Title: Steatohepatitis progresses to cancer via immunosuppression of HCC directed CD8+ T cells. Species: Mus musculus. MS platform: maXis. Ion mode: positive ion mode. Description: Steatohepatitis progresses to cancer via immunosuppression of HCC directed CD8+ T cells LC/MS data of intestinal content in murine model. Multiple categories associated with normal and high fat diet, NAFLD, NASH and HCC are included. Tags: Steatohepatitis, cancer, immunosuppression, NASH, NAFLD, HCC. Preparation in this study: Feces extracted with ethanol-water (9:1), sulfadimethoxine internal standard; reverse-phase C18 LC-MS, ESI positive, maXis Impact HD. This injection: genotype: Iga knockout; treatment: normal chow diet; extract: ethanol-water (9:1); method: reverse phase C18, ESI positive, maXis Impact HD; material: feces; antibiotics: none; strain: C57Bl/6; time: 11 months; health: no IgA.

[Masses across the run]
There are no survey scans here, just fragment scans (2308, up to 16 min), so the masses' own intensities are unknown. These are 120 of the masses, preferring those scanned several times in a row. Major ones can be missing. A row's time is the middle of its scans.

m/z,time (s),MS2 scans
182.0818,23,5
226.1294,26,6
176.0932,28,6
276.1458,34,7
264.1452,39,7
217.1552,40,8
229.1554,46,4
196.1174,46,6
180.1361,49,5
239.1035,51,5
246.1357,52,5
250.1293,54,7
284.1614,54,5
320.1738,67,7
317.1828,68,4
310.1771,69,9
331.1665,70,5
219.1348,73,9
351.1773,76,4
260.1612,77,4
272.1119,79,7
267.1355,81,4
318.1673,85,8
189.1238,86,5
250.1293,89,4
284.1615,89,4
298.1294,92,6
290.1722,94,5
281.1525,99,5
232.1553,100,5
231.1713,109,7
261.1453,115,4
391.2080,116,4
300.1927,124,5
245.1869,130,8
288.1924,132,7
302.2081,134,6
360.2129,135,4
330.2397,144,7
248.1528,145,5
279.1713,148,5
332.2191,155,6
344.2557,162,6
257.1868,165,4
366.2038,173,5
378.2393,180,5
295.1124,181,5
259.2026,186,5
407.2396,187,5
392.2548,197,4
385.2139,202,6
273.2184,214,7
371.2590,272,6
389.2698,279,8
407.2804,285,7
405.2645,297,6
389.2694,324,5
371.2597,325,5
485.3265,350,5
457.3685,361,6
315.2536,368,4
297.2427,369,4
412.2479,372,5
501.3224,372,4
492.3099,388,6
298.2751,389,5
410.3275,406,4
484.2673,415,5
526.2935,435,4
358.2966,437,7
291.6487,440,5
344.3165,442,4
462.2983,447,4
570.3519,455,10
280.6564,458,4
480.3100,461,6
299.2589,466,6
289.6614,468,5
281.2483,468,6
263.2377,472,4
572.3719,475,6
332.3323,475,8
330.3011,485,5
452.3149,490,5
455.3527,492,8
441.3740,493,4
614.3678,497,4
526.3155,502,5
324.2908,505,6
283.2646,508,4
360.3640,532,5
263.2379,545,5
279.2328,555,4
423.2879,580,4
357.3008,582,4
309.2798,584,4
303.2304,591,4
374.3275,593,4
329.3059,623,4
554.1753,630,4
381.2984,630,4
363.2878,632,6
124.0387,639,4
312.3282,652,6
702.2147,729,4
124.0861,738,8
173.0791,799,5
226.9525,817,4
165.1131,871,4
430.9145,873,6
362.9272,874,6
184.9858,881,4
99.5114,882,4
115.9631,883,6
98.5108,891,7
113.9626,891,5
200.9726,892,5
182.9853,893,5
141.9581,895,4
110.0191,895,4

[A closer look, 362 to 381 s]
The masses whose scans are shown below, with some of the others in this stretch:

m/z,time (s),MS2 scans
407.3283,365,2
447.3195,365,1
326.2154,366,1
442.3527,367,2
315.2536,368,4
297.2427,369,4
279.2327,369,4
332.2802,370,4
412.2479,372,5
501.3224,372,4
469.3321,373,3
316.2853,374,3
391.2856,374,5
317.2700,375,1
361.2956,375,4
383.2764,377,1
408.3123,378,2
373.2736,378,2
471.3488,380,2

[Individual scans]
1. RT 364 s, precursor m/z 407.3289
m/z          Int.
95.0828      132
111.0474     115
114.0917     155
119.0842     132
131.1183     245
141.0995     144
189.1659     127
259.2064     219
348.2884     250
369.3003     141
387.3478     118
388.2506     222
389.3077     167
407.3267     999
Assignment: Best ion formula, uncertain: C24H43N2O3+. This scan alone may not settle the call.

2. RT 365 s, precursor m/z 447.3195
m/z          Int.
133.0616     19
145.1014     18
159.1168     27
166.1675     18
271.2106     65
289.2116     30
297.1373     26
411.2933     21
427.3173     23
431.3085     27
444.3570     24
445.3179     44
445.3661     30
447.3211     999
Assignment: Best ion formula, uncertain: C24H44N2NaO4+. This ion alone may not settle the call.

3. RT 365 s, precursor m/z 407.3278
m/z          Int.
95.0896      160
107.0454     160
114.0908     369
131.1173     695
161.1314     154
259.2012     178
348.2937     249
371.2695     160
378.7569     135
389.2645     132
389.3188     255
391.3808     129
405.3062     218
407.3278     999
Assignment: Best ion formula, uncertain: C24H43N2O3+.

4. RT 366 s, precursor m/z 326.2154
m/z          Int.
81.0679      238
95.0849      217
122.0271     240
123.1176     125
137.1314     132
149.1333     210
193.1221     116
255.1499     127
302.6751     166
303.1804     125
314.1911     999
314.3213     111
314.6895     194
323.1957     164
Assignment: Best ion formula, uncertain: C18H32NO2S+. Some main peaks are unassigned, so the spectrum may be mixed.

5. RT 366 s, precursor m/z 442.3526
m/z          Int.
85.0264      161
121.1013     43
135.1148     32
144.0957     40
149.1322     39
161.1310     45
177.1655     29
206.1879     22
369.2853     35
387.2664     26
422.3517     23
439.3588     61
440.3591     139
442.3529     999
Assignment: Best ion formula, uncertain: C25H48NO5+. This scan alone may not settle the call.

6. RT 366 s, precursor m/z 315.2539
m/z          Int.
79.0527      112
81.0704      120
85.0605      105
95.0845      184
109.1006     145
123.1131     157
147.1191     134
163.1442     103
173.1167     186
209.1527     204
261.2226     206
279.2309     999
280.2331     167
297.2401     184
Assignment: Ion C18H35O4+, likely [M+H]+ of C18H34O4; structure open.
Assigned peaks: 81.0704 = C6H9+ | 95.0845 = C7H11+ | 109.1006 = C8H13+ | 173.1167 = C9H17O3+ | 279.2309 = C18H31O2+ (loss of 2 H2O)

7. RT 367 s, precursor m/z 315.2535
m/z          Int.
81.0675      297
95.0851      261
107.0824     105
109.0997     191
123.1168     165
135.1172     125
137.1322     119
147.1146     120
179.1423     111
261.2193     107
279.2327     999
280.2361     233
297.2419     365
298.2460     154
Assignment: The ion is C18H35O4+. This scan alone may not settle the call.
Assigned peaks: 95.0851 = C7H11+ | 123.1168 = C9H15+ | 135.1172 = C10H15+ | 137.1322 = C10H17+ | 279.2327 = C18H31O2+ (loss of 2 H2O) | 297.2419 = C18H33O3+ (loss of H2O)

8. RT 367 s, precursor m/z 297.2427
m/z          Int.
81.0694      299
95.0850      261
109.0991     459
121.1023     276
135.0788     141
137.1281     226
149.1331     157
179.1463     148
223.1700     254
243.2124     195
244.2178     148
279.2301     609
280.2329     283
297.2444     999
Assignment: Comes out with scan 6, and the two masses fit one molecule, C18H34O4, as [M+H]+ there and [M+H-H2O]+ here. From this scan alone: Losses from the precursor: H2O to 279.2301. Small ions: 149.1331 C11H17+, 95.0850 C7H11+, 81.0694 C6H9+. No formula scored well. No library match.

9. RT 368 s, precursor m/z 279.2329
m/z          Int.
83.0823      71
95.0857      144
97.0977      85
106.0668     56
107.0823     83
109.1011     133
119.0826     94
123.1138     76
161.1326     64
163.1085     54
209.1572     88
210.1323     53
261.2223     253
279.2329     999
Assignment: Appears at about the same time as scan 6, and the two masses fit one molecule, C18H34O4, as [M+H]+ there and [M+H-2H2O]+ here. So this ion is probably C18H31O2+.

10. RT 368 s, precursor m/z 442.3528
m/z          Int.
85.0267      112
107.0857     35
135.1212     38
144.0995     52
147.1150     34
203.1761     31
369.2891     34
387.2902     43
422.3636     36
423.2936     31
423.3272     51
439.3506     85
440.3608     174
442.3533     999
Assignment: Best ion formula, uncertain: C25H48NO5+. This scan alone may not settle the call.

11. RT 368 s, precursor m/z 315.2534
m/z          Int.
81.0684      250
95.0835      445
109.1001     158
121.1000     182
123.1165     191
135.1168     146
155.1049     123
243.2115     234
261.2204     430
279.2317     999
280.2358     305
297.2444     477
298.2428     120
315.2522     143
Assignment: The ion is C18H35O4+. This ion alone may not settle the call.
Assigned peaks: 109.1001 = C8H13+ | 123.1165 = C9H15+ | 135.1168 = C10H15+ | 243.2115 = C18H27+ | 261.2204 = C18H29O+ (loss of 3 H2O) | 279.2317 = C18H31O2+ (loss of 2 H2O) | 315.2522 = C18H35O4+ precursor

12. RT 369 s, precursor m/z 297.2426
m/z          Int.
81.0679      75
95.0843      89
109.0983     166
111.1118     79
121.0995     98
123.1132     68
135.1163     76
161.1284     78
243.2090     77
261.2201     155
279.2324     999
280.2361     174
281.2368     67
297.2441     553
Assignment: Elutes with scan 6, and together they fit one molecule, C18H34O4, as [M+H]+ there and [M+H-H2O]+ here. The ion is then C18H33O3+.
Assigned peaks: 135.1163 = C10H15+ | 243.2090 = C18H27+ (loss of 3 H2O) | 261.2201 = C18H29O+ (loss of 2 H2O) | 279.2324 = C18H31O2+ (loss of H2O) | 297.2441 = C18H33O3+ precursor

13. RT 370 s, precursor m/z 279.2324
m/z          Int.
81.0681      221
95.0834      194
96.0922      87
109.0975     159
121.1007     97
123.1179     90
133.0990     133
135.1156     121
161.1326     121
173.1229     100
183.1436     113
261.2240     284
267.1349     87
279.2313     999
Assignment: Elutes with scan 6, and the two masses fit one molecule, C18H34O4, as [M+H]+ there and [M+H-2H2O]+ here. That would make the ion C18H31O2+.

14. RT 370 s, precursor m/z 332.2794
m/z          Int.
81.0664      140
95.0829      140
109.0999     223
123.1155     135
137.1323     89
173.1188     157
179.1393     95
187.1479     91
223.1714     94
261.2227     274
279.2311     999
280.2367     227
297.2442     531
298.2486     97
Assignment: Appears at about the same time as scan 6, and the two masses fit one molecule, C18H34O4, as [M+H]+ there and [M+NH4]+ here. The ion is then C18H38NO4+.

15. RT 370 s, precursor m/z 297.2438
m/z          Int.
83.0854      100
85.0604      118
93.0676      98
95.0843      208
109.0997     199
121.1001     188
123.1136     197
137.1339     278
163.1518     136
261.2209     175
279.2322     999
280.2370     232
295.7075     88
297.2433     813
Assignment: Elutes with scan 6, and together they fit one molecule, C18H34O4, as [M+H]+ there and [M+H-H2O]+ here. That would make the ion C18H33O3+.

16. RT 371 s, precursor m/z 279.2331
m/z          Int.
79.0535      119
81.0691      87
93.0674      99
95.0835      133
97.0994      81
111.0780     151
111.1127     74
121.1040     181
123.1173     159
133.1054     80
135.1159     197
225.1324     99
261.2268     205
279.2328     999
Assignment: Comes out with scan 6, and together they fit one molecule, C18H34O4, as [M+H]+ there and [M+H-2H2O]+ here. So this ion is probably C18H31O2+.

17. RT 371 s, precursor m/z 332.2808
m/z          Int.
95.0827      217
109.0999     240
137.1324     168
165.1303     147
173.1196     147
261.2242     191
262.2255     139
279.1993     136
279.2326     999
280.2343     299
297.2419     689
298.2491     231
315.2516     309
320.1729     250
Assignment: Elutes with scan 6, and the two masses fit one molecule, C18H34O4, as [M+H]+ there and [M+NH4]+ here. The ion is then C18H38NO4+.
Assigned peaks: 137.1324 = C10H17+ | 279.2326 = C18H31O2+ (loss of 2 H2O + NH3) | 297.2419 = C18H33O3+ (loss of H2O + NH3) | 315.2516 = C18H35O4+ (loss of NH3)

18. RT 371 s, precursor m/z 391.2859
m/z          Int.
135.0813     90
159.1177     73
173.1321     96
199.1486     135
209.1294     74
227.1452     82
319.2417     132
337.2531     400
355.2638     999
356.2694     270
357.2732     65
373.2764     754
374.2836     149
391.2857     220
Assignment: The ion is C24H39O4+. This scan alone may not settle the call.
Assigned peaks: 173.1321 = C13H17+ | 199.1486 = C15H19+ | 319.2417 = C24H31+ | 337.2531 = C24H33O+ (loss of 3 H2O) | 355.2638 = C24H35O2+ (loss of 2 H2O) | 391.2857 = C24H39O4+ precursor
Chance of each structure for C24H38O4 [M+H]+: 3a,7k-chenodeoxy-cholic-acid, CC(CCC(=O)O)C1CCC2C3C(=O)CC4CC(O)CCC4(C)C3CCC12C 0.06 | 3beta-Hydroxy-11-oxo-5beta-cholan-24-oic Acid, CC(CCC(=O)O)C1CCC2C3CCC4CC(O)CCC4(C)C3C(=O)CC12C 0.05 | 12alpha-hydroxy-3-oxo-5beta-cholan-24-oate, CC(CCC(=O)O)C1CCC2C3CCC4CC(=O)CCC4(C)C3CC(O)C12C 0.04 | not listed 0.85

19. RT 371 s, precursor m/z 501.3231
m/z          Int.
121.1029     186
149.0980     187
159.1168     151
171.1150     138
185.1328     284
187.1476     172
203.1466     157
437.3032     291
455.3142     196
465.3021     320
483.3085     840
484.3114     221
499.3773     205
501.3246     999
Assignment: Losses from the precursor: 2 H2O to 465.3021, CH2O2 to 455.3142. Small ions: 159.1168 C12H15+. No formula scored well. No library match.

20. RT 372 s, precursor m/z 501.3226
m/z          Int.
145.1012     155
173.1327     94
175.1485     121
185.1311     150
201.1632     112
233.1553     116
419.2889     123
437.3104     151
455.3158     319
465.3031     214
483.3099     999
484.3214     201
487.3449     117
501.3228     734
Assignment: The ion is C30H45O6+. This scan alone may not settle the call.
Assigned peaks: 145.1012 = C11H13+ | 173.1327 = C13H17+ | 175.1485 = C13H19+ | 201.1632 = C15H21+ | 455.3158 = C29H43O4+ (loss of CH2O2) | 483.3099 = C30H43O5+ (loss of H2O) | 501.3228 = C30H45O6+ precursor

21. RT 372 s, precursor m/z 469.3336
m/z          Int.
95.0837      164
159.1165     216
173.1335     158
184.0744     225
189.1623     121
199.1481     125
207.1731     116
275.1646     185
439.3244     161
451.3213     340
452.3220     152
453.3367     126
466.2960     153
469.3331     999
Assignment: Losses from the precursor: H2O to 451.3213. Small ions: 159.1165 C12H15+. No formula scored well. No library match.

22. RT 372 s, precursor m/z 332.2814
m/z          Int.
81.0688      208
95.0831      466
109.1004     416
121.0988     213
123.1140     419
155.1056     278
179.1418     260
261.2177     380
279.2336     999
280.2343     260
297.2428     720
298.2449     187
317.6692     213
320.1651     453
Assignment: Appears at about the same time as scan 6, and together they fit one molecule, C18H34O4, as [M+H]+ there and [M+NH4]+ here. That would make the ion C18H38NO4+.

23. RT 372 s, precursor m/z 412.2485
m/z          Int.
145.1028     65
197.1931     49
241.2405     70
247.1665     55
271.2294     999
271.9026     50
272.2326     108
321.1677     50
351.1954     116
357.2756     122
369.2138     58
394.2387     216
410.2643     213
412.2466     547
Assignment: Best ion formula, uncertain: C18H39NO7P+.

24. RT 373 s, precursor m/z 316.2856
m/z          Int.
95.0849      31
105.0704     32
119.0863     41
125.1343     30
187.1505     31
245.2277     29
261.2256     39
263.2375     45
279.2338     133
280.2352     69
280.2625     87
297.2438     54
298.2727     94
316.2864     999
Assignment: The ion is C18H38NO3+.

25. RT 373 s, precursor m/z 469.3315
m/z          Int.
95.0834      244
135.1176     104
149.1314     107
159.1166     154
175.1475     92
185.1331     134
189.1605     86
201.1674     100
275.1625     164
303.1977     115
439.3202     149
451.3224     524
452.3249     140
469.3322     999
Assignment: The ion is C30H45O4+.
Assigned peaks: 135.1176 = C10H15+ | 149.1314 = C11H17+ | 159.1166 = C12H15+ | 175.1475 = C13H19+ | 185.1331 = C14H17+ | 275.1625 = C17H23O3+ | 439.3202 = C29H43O3+ (loss of CH2O) | 451.3224 = C30H43O3+ (loss of H2O) | 469.3322 = C30H45O4+ precursor

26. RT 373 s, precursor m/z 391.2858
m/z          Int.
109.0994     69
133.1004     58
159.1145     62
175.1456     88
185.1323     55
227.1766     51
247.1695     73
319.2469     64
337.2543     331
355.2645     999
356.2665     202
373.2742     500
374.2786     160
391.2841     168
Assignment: The ion is C24H39O4+. Likely class: Steroids and steroid derivatives. This scan alone may not settle the call.
Assigned peaks: 133.1004 = C10H13+ | 185.1323 = C14H17+ | 247.1695 = C16H23O2+ | 355.2645 = C24H35O2+ (loss of 2 H2O) | 373.2742 = C24H37O3+ (loss of H2O) | 391.2841 = C24H39O4+ precursor

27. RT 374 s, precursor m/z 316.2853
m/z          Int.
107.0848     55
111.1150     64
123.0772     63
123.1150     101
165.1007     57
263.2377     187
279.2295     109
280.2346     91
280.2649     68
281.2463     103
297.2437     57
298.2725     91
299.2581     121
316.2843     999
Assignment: The ion is C18H38NO3+.

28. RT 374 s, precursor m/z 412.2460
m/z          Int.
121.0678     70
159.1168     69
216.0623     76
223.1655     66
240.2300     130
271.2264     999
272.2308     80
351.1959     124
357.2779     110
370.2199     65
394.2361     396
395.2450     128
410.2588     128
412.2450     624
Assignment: Likely the lipid LPE 13:0 (C18H38NO7P, [M+H]+).
Assigned peaks: 159.1168 = C12H15+ | 216.0623 = C5H15NO6P+ | 271.2264 = C16H31O3+ | 394.2361 = C18H37NO6P+ (loss of H2O) | 412.2450 = C18H39NO7P+ precursor

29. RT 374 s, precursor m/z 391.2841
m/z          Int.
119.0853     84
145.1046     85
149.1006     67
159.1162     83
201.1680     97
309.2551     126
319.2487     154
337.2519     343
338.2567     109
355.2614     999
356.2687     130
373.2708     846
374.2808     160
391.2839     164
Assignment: The ion is C24H39O4+. This scan alone may not settle the call.
Assigned peaks: 119.0853 = C9H11+ | 159.1162 = C12H15+ | 337.2519 = C24H33O+ (loss of 3 H2O) | 355.2614 = C24H35O2+ (loss of 2 H2O) | 356.2687 = C24H36O2+• | 374.2808 = C24H38O3+• | 391.2839 = C24H39O4+ precursor

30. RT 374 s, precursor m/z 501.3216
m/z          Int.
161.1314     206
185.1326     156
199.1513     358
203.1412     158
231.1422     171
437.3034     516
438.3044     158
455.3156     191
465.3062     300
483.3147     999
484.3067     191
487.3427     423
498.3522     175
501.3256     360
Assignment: The ion is C30H45O6+.

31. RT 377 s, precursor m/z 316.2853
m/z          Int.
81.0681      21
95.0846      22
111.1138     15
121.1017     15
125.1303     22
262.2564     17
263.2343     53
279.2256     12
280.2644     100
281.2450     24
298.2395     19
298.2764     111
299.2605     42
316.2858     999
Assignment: The ion is C18H38NO3+.

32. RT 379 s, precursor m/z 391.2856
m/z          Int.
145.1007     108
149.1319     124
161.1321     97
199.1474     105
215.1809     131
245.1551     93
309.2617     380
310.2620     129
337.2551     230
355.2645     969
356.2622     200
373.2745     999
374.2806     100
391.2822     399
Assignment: [M+H]+ of C24H38O4; best candidate, uncertain: 12-Ketolithocholic acid, CC(CCC(=O)O)C1CCC2C3CCC4CC(O)CCC4(C)C3CC(=O)C12C.
Assigned peaks: 145.1007 = C11H13+ | 149.1319 = C11H17+ | 161.1321 = C12H17+ | 199.1474 = C15H19+ | 355.2645 = C24H35O2+ (loss of 2 H2O) | 373.2745 = C24H37O3+ (loss of H2O) | 391.2822 = C24H39O4+ precursor
Chance of each structure for C24H38O4 [M+H]+: 12-Ketolithocholic acid, CC(CCC(=O)O)C1CCC2C3CCC4CC(O)CCC4(C)C3CC(=O)C12C 0.52 | CC(CCC(=O)O)C1CCC2C3CCC4CCCCC4(C)C3C(=O)C(O)C12C 0.07 | 3beta-Hydroxy-11-oxo-5beta-cholan-24-oic Acid, CC(CCC(=O)O)C1CCC2C3CCC4CC(O)CCC4(C)C3C(=O)CC12C 0.04 | 3a,7k-chenodeoxy-cholic-acid, CC(CCC(=O)O)C1CCC2C3C(=O)CC4CC(O)CCC4(C)C3CCC12C 0.04 | 7beta-Hydroxy-12-oxo-5beta-cholan-24-oic Acid, CC(CCC(=O)O)C1CCC2C3C(O)CC4CCCCC4(C)C3CC(=O)C12C 0.04 | not listed 0.29

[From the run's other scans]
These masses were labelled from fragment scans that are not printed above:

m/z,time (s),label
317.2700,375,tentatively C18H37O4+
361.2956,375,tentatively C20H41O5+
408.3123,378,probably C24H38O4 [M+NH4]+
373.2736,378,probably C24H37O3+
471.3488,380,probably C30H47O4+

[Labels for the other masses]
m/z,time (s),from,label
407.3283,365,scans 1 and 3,tentatively C24H43N2O3+
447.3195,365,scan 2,tentatively C24H44N2NaO4+
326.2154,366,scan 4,tentatively C18H32NO2S+ (the spectrum may be mixed)
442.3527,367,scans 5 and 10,tentatively C25H48NO5+
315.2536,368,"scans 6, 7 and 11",probably C18H34O4 [M+H]+
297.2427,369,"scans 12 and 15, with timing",probably [M+H-H2O]+ of the molecule that gives 315.2536 (C18H34O4)
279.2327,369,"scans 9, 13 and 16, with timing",probably [M+H-2H2O]+ of the molecule that gives 315.2536 (C18H34O4)
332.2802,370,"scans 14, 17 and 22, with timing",probably [M+NH4]+ of the molecule that gives 315.2536 (C18H34O4)
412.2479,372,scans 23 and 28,"likely LPE 13:0, C18H38NO7P [M+H]+, often an added standard"
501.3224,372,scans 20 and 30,probably C30H45O6+
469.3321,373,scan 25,C30H45O4+
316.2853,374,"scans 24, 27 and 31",probably C18H38NO3+
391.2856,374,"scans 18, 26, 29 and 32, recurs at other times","tentatively 12-Ketolithocholic acid, C24H38O4 [M+H]+ (perhaps background, or a peak's tail)"
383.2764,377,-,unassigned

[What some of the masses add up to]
- At 368 s, 4 masses probably come from one molecule, C18H34O4: 315.2536 [M+H]+, 332.2802 [M+NH4]+, 297.2427 [M+H-H2O]+ and 279.2327 [M+H-2H2O]+.